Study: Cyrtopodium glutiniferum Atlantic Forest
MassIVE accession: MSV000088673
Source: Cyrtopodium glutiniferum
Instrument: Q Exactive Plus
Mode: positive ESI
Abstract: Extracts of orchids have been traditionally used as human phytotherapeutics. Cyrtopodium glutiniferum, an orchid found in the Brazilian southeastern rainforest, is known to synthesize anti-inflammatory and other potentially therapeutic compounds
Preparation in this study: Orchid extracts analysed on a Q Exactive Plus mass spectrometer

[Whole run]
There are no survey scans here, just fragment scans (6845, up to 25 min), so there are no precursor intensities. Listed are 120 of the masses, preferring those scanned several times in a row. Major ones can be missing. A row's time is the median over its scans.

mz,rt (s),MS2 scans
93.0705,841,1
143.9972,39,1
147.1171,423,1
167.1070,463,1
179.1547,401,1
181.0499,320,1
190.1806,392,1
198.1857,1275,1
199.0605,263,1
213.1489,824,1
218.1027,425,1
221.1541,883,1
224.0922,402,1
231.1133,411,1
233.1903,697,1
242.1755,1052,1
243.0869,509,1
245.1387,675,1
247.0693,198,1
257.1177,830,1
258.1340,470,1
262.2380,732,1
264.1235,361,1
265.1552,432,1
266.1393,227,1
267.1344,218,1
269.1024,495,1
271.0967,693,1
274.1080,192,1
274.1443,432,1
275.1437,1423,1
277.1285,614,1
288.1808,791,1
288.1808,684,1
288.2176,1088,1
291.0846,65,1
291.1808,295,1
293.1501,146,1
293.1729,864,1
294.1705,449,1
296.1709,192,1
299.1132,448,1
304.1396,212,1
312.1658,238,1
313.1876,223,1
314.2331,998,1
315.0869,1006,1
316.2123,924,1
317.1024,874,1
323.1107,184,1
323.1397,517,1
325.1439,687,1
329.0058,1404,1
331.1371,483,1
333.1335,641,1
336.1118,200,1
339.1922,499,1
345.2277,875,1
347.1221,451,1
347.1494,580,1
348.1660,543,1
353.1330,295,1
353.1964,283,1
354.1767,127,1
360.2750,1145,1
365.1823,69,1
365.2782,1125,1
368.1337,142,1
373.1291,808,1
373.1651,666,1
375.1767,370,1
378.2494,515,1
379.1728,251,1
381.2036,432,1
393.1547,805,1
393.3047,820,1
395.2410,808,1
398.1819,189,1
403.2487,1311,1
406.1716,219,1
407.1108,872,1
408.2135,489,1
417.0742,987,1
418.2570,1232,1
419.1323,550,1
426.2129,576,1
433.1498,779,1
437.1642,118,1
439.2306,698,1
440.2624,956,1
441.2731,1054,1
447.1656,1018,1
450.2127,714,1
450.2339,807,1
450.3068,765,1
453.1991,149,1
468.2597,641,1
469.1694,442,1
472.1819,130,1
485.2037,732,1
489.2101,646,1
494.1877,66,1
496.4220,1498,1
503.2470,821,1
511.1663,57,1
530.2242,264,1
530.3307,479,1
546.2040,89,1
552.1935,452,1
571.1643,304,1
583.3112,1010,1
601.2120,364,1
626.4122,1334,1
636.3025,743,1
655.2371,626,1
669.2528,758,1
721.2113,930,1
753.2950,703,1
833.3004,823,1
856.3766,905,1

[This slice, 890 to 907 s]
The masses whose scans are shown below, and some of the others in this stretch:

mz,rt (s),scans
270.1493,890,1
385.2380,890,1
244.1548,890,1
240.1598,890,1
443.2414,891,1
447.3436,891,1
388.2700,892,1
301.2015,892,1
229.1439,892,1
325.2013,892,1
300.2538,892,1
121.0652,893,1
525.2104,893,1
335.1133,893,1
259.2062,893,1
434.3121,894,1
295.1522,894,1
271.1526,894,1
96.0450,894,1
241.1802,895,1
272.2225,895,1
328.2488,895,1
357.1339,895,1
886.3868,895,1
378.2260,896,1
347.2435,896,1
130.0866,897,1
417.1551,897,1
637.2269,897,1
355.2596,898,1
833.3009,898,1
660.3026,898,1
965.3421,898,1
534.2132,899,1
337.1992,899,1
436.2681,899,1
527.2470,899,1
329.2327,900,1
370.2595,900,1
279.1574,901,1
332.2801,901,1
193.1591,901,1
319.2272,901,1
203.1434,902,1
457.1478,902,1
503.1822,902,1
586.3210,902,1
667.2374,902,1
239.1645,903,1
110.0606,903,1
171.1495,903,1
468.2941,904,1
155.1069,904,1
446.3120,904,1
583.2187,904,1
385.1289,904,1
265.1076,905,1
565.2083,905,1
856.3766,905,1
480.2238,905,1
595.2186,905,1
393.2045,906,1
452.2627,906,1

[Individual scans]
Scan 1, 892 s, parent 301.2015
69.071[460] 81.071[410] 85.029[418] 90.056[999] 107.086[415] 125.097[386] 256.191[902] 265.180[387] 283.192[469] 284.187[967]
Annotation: Assigned ions: 283.192 C16H27O4+, 107.086 C8H11+, 85.029 C4H5O2+, 69.071 C5H9+. Best ion formula, uncertain: C16H29O5+.

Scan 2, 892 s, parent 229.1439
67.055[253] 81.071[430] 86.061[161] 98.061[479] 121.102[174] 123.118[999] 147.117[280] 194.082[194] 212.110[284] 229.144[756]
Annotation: Assigned ions: 147.117 C11H15+, 123.118 C9H15+, 81.071 C6H9+. Likely formula C12H20O4 ([M+H]+, ion C12H21O4+).

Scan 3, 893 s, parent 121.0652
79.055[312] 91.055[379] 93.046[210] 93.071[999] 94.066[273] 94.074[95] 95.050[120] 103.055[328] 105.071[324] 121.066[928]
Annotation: Fragments: 103.055 C8H7+, 95.050 C6H7O+, 93.071 C7H9+, 91.055 C7H7+, 79.055 C6H7+. Ion formula C8H9O+; adduct and structure open.

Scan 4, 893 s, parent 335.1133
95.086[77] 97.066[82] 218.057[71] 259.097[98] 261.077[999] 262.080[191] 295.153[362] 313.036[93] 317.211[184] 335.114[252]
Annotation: Assigned product ions: 261.077 C14H13O5+, 259.097 C15H15O4+, 97.066 C6H9O+, 95.086 C7H11+. Likely formula C17H18O7 ([M+H]+, ion C17H19O7+).

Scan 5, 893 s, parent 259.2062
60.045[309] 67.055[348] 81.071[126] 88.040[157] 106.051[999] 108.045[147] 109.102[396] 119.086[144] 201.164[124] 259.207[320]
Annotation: Peaks explained: 119.086 C9H11+, 109.102 C8H13+, 67.055 C5H7+. Ion formula C18H27O+; adduct and structure open. Some main peaks are unassigned, so the spectrum may be mixed.

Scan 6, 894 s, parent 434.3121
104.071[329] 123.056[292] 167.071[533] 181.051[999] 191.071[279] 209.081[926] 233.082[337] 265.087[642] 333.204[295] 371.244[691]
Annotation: Fragment formulas: 371.244 C20H35O6+, 209.081 C11H13O4+, 181.051 C9H9O4+. Best ion formula, uncertain: C22H44NO7+.

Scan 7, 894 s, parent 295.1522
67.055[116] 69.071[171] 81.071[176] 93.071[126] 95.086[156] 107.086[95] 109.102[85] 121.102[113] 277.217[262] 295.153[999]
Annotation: Assigned product ions: 95.086 C7H11+, 93.071 C7H9+, 81.071 C6H9+, 69.071 C5H9+. Best ion formula, uncertain: C14H24NaO5+.

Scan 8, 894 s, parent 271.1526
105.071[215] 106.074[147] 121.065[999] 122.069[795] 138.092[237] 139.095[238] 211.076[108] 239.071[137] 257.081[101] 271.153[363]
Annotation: Likely formula C17H19NO2 ([M+H]+, ion C17H20NO2+). The selected precursor is its M+1 isotope peak.

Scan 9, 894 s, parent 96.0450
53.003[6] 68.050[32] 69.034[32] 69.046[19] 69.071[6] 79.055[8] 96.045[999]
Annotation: Assigned product ions: 69.034 C4H5O+, 68.050 C4H6N+, 53.003 C3HO+. Best ion formula, uncertain: C5H6NO+.

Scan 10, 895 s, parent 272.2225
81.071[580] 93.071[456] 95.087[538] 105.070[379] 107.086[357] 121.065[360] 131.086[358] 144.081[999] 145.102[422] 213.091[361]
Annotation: Assigned ions: 145.102 C11H13+, 121.065 C8H9O+, 105.070 C8H9+, 95.087 C7H11+, 93.071 C7H9+, 81.071 C6H9+. Likely formula C15H26O3 ([M+NH4]+, ion C15H30NO3+).

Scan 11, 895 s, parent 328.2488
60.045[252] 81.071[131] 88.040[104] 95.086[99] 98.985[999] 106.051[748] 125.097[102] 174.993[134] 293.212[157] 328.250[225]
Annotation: Fragments: 293.212 C18H29O3+, 106.051 C3H8NO3+, 81.071 C6H9+, 60.045 C2H6NO+. Likely formula C18H33NO4 ([M+H]+, ion C18H34NO4+).

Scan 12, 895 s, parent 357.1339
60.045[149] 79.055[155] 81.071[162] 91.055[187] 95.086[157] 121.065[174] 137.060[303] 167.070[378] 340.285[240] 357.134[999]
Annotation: Fragment formulas: 167.070 C9H11O3+, 137.060 C8H9O2+. Ion formula C20H21O6+; adduct and structure open.

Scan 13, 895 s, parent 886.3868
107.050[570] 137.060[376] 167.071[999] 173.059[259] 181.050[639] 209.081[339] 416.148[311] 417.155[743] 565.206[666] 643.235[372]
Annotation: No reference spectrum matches. No confident formula. Low-mass fragments fit 167.071 C9H11O3+, 107.050 C7H7O+.

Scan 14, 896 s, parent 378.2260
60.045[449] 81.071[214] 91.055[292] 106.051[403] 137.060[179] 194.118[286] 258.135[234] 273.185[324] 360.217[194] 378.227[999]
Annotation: Best ion formula, uncertain: C19H33NNaO5+. Another ion of the same compound would help confirm this.

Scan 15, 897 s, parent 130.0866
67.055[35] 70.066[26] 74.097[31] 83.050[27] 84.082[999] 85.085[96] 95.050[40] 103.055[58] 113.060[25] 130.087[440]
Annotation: Fragments: 95.050 C6H7O+, 84.082 C5H10N+. Likely formula C6H11NO2 ([M+H]+, ion C6H12NO2+).

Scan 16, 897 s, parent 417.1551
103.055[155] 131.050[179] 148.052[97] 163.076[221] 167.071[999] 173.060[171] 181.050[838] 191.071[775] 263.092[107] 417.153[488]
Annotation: Peaks explained: 191.071 C11H11O3+, 181.050 C9H9O4+, 173.060 C11H9O2+, 167.071 C9H11O3+, 163.076 C10H11O2+, 131.050 C9H7O+. Ion formula C22H25O8+; adduct and structure open.

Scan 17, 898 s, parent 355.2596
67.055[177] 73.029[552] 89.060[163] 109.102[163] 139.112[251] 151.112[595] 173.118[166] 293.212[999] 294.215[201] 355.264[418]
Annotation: Peaks explained: 173.118 C9H17O3+, 151.112 C10H15O+, 139.112 C9H15O+, 109.102 C8H13+, 73.029 C3H5O2+, 67.055 C5H7+. Best ion formula, uncertain: C19H35N2O4+.

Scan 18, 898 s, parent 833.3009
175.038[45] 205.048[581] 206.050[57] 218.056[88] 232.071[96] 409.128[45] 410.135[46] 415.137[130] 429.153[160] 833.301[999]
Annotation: Fragments: 429.153 C21H26NaO8+, 415.137 C20H24NaO8+, 409.128 C21H22NaO7+, 205.048 C9H10NaO4+, 175.038 C8H8NaO3+. Tentatively COc1cc(C(O)C(CO)Oc2c(OC)cc(C(O)C(CO)Oc3c(OC)cc(C4Oc5c(OC)cc(C=CCO)cc5C4CO)cc3OC)cc2OC)ccc1O or a related isomer (C42H50O16, [M+Na]+).
Structure candidates for C42H50O16 [M+Na]+, most likely first: COc1cc(C(O)C(CO)Oc2c(OC)cc(C(O)C(CO)Oc3c(OC)cc(C4Oc5c(OC)cc(C=CCO)cc5C4CO)cc3OC)cc2OC)ccc1O 0.31 | COc1cc(C(O)C(CO)Oc2c(OC)cc(C3OCC4C(c5cc(OC)c(OC(CO)C(O)c6ccc(O)c(OC)c6)c(OC)c5)OCC34)cc2OC)ccc1O 0.05 | Phyllostadimer A, COc1cc(C(O)C2COC(c3cc(OC)c(O)c(OC)c3)C(C3COC(C(O)c4ccc(O)c(OC)c4)COC3c3cc(OC)c(O)c(OC)c3)CO2)ccc1O 0.04 | COc1cc(C(O)C(CO)Oc2c(OC)cc(C3OCC4C(c5cc(OC)c(OC(CO)C(O)c6cccc(O)c6OC)c(OC)c5)OCC34)cc2OC)ccc1O 0.04 | not listed 0.56

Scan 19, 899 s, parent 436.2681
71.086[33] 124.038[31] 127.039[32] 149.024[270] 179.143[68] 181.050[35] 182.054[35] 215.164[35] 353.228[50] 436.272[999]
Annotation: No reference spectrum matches. No confident formula. Low-mass fragments fit 71.086 C5H11+.

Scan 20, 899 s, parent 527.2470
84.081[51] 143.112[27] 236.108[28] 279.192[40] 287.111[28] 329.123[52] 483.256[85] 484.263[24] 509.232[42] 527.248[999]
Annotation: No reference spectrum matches. No confident formula. Low-mass fragments fit 84.081 C5H10N+.

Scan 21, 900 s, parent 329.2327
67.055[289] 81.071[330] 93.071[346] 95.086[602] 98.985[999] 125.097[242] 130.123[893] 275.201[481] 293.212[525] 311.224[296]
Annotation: Ion formula C18H33O5+; adduct and structure open.

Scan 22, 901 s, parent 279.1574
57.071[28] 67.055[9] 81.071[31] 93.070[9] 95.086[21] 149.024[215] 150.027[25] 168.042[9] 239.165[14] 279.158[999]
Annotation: Ion formula C14H24NaO4+; adduct and structure open. A better scan would help confirm this.

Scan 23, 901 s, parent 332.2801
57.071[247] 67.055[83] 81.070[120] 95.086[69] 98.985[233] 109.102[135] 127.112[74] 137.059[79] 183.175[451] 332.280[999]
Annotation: Fragment formulas: 183.175 C12H23O+, 57.071 C4H9+. Best ion formula, uncertain: C18H38NO4+.

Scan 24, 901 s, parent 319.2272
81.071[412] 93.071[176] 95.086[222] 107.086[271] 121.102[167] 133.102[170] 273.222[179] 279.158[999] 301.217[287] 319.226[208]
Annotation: Fragment formulas: 301.217 C20H29O2+, 107.086 C8H11+, 81.071 C6H9+. Ion formula C20H31O3+; adduct and structure open.

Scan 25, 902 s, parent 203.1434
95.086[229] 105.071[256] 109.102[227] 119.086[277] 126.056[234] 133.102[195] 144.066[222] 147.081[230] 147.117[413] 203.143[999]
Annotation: Peaks explained: 147.117 C11H15+, 147.081 C10H11O+, 119.086 C9H11+, 105.071 C8H9+. Ion formula C14H19O+; adduct and structure open.

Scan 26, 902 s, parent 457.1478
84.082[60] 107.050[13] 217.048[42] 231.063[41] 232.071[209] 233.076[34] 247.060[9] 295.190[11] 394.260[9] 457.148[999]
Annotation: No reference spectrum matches. No confident formula. Low-mass fragments fit 107.050 C7H7O+, 84.082 C5H10N+.

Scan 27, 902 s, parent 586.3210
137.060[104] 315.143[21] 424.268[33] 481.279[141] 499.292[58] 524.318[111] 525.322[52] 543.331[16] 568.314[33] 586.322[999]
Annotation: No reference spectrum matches. Candidate ion formulas, none certain: C33H48NO6S+, score 0.24. Mass differences fit C6H10O5 to 424.268.

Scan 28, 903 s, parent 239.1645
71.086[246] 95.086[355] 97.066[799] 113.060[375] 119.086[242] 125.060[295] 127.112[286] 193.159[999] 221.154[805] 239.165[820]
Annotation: Assigned product ions: 221.154 C14H21O2+, 193.159 C13H21O+, 97.066 C6H9O+. Ion formula C14H23O3+; adduct and structure open.

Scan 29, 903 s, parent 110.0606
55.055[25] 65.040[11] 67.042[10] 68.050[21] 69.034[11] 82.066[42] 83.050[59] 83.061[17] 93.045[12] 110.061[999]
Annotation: Fragment formulas: 83.050 C5H7O+, 82.066 C5H8N+, 69.034 C4H5O+, 68.050 C4H6N+, 65.040 C5H5+, 55.055 C4H7+. Ion formula C6H8NO+; adduct and structure open.

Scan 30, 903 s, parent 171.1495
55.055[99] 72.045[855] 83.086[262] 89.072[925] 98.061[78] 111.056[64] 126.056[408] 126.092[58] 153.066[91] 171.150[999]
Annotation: Assigned ions: 89.072 C3H9N2O+, 83.086 C6H11+, 72.045 C3H6NO+, 55.055 C4H7+. Likely formula C9H18N2O ([M+H]+, ion C9H19N2O+).
Structure candidates for C9H18N2O [M+H]+, most likely first: 3-Cyclohexyl-1,1-dimethylurea, CN(C)C(=O)NC1CCCCC1 0.20 | not listed 0.80

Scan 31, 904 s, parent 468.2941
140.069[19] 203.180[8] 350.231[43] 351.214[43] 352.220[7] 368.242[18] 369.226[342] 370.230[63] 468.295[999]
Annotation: Likely formula C23H43NO7 ([M+Na]+, ion C23H43NNaO7+). Another ion of the same compound would help confirm this.

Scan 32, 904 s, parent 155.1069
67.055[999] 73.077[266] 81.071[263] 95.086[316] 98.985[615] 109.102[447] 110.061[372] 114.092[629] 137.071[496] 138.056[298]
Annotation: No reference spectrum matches. No confident formula. Mass differences fit CH2O2 to 109.102, C2H4O2 to 95.086. Low-mass fragments fit 114.092 C6H12NO+, 110.061 C6H8NO+, 109.102 C8H13+, 95.086 C7H11+, 81.071 C6H9+.

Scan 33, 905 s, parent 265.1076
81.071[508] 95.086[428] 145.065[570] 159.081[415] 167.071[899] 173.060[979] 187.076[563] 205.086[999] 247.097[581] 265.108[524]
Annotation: Assigned product ions: 247.097 C14H15O4+, 173.060 C11H9O2+, 167.071 C9H11O3+, 145.065 C10H9O+. Ion formula C14H17O5+; adduct and structure open.
Structure candidates, most likely first: COc1cc(C2OCC3C(O)OCC23)cc(OC)c1O as [M+H-H2O]+ 0.37 | COC(=O)C=CC=Cc1cc(OC)c(O)c(OC)c1 as [M+H]+ 0.03 | not listed 0.60

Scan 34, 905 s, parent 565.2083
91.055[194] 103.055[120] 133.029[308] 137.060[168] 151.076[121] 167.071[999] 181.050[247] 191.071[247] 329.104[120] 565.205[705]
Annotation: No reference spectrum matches. Candidate ion formulas, none certain: C31H33O10+, score 0.83. The first would be C31H32O10 as [M+H]+. Assuming C31H33O10+: fragments: 191.071 C11H11O3+, 167.071 C9H11O3+, 133.029 C8H5O2+.

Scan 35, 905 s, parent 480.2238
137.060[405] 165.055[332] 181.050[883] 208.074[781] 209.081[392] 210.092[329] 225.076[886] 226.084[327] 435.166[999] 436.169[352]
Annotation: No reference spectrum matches. No confident formula. Mass differences fit C2H7N to 435.166.

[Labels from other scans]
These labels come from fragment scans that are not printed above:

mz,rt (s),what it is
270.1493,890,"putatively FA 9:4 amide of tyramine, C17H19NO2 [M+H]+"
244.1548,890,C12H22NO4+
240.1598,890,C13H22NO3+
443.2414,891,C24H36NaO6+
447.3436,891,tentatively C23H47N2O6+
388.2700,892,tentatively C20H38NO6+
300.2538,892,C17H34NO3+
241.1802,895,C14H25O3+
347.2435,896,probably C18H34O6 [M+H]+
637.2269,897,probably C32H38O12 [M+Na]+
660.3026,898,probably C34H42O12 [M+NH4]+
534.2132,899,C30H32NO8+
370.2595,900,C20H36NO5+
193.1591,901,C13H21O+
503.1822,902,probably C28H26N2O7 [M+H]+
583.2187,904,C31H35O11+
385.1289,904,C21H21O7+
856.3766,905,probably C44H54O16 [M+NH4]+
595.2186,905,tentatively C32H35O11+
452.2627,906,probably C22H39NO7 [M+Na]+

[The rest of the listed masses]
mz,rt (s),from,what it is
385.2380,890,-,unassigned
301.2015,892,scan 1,tentatively C16H29O5+
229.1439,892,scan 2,probably C12H20O4 [M+H]+
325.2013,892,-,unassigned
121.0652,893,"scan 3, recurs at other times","C8H9O+ (perhaps background, or a peak's tail)"
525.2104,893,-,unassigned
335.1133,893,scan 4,probably C17H18O7 [M+H]+
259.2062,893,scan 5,probably C18H27O+ (the spectrum may be mixed)
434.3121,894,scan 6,tentatively C22H44NO7+
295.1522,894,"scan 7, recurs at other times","tentatively C14H24NaO5+ (perhaps background, or a peak's tail)"
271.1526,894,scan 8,perhaps an isotope peak of C17H20NO2+
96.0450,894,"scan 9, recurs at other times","tentatively C5H6NO+ (perhaps background, or a peak's tail)"
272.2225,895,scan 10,probably C15H26O3 [M+NH4]+
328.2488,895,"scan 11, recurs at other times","probably C18H33NO4 [M+H]+ (perhaps background, or a peak's tail)"
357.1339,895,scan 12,C20H21O6+
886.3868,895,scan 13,unassigned
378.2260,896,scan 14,tentatively C19H33NNaO5+
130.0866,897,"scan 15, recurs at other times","probably C6H11NO2 [M+H]+ (perhaps background, or a peak's tail)"
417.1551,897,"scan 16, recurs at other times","C22H25O8+ (perhaps background, or a peak's tail)"
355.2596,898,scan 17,tentatively C19H35N2O4+
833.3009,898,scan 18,"tentatively COc1cc(C(O)C(CO)Oc2c(OC)cc(C(O)C(CO)Oc3c(OC)cc(C4Oc5c(OC)cc(C=CCO)cc5C4CO)cc3OC)cc2OC)ccc1O or an isomer, C42H50O16 [M+Na]+"
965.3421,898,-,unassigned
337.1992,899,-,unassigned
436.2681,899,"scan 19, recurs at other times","unassigned (perhaps background, or a peak's tail)"
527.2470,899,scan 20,unassigned
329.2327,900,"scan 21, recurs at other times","C18H33O5+ (perhaps background, or a peak's tail)"
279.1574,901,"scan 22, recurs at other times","probably C14H24NaO4+ (perhaps background, or a peak's tail)"
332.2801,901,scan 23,tentatively C18H38NO4+
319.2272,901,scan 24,C20H31O3+
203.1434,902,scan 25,C14H19O+
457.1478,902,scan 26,unassigned
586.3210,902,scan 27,unassigned
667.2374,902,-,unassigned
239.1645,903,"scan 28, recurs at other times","C14H23O3+ (perhaps background, or a peak's tail)"
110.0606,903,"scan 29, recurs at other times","C6H8NO+ (perhaps background, or a peak's tail)"
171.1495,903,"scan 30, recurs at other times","probably C9H18N2O [M+H]+ (perhaps background, or a peak's tail)"
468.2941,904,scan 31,probably C23H43NO7 [M+Na]+
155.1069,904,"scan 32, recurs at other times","unassigned (perhaps background, or a peak's tail)"
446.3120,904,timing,probably [M+H]+ of the molecule that gives 468.2941 (C23H43NO7)
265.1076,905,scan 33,C14H17O5+
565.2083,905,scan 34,unassigned
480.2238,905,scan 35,unassigned
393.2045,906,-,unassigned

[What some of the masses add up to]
- At 904 s, 2 masses probably come from one molecule, C23H43NO7: 468.2941 [M+Na]+ and 446.3120 [M+H]+.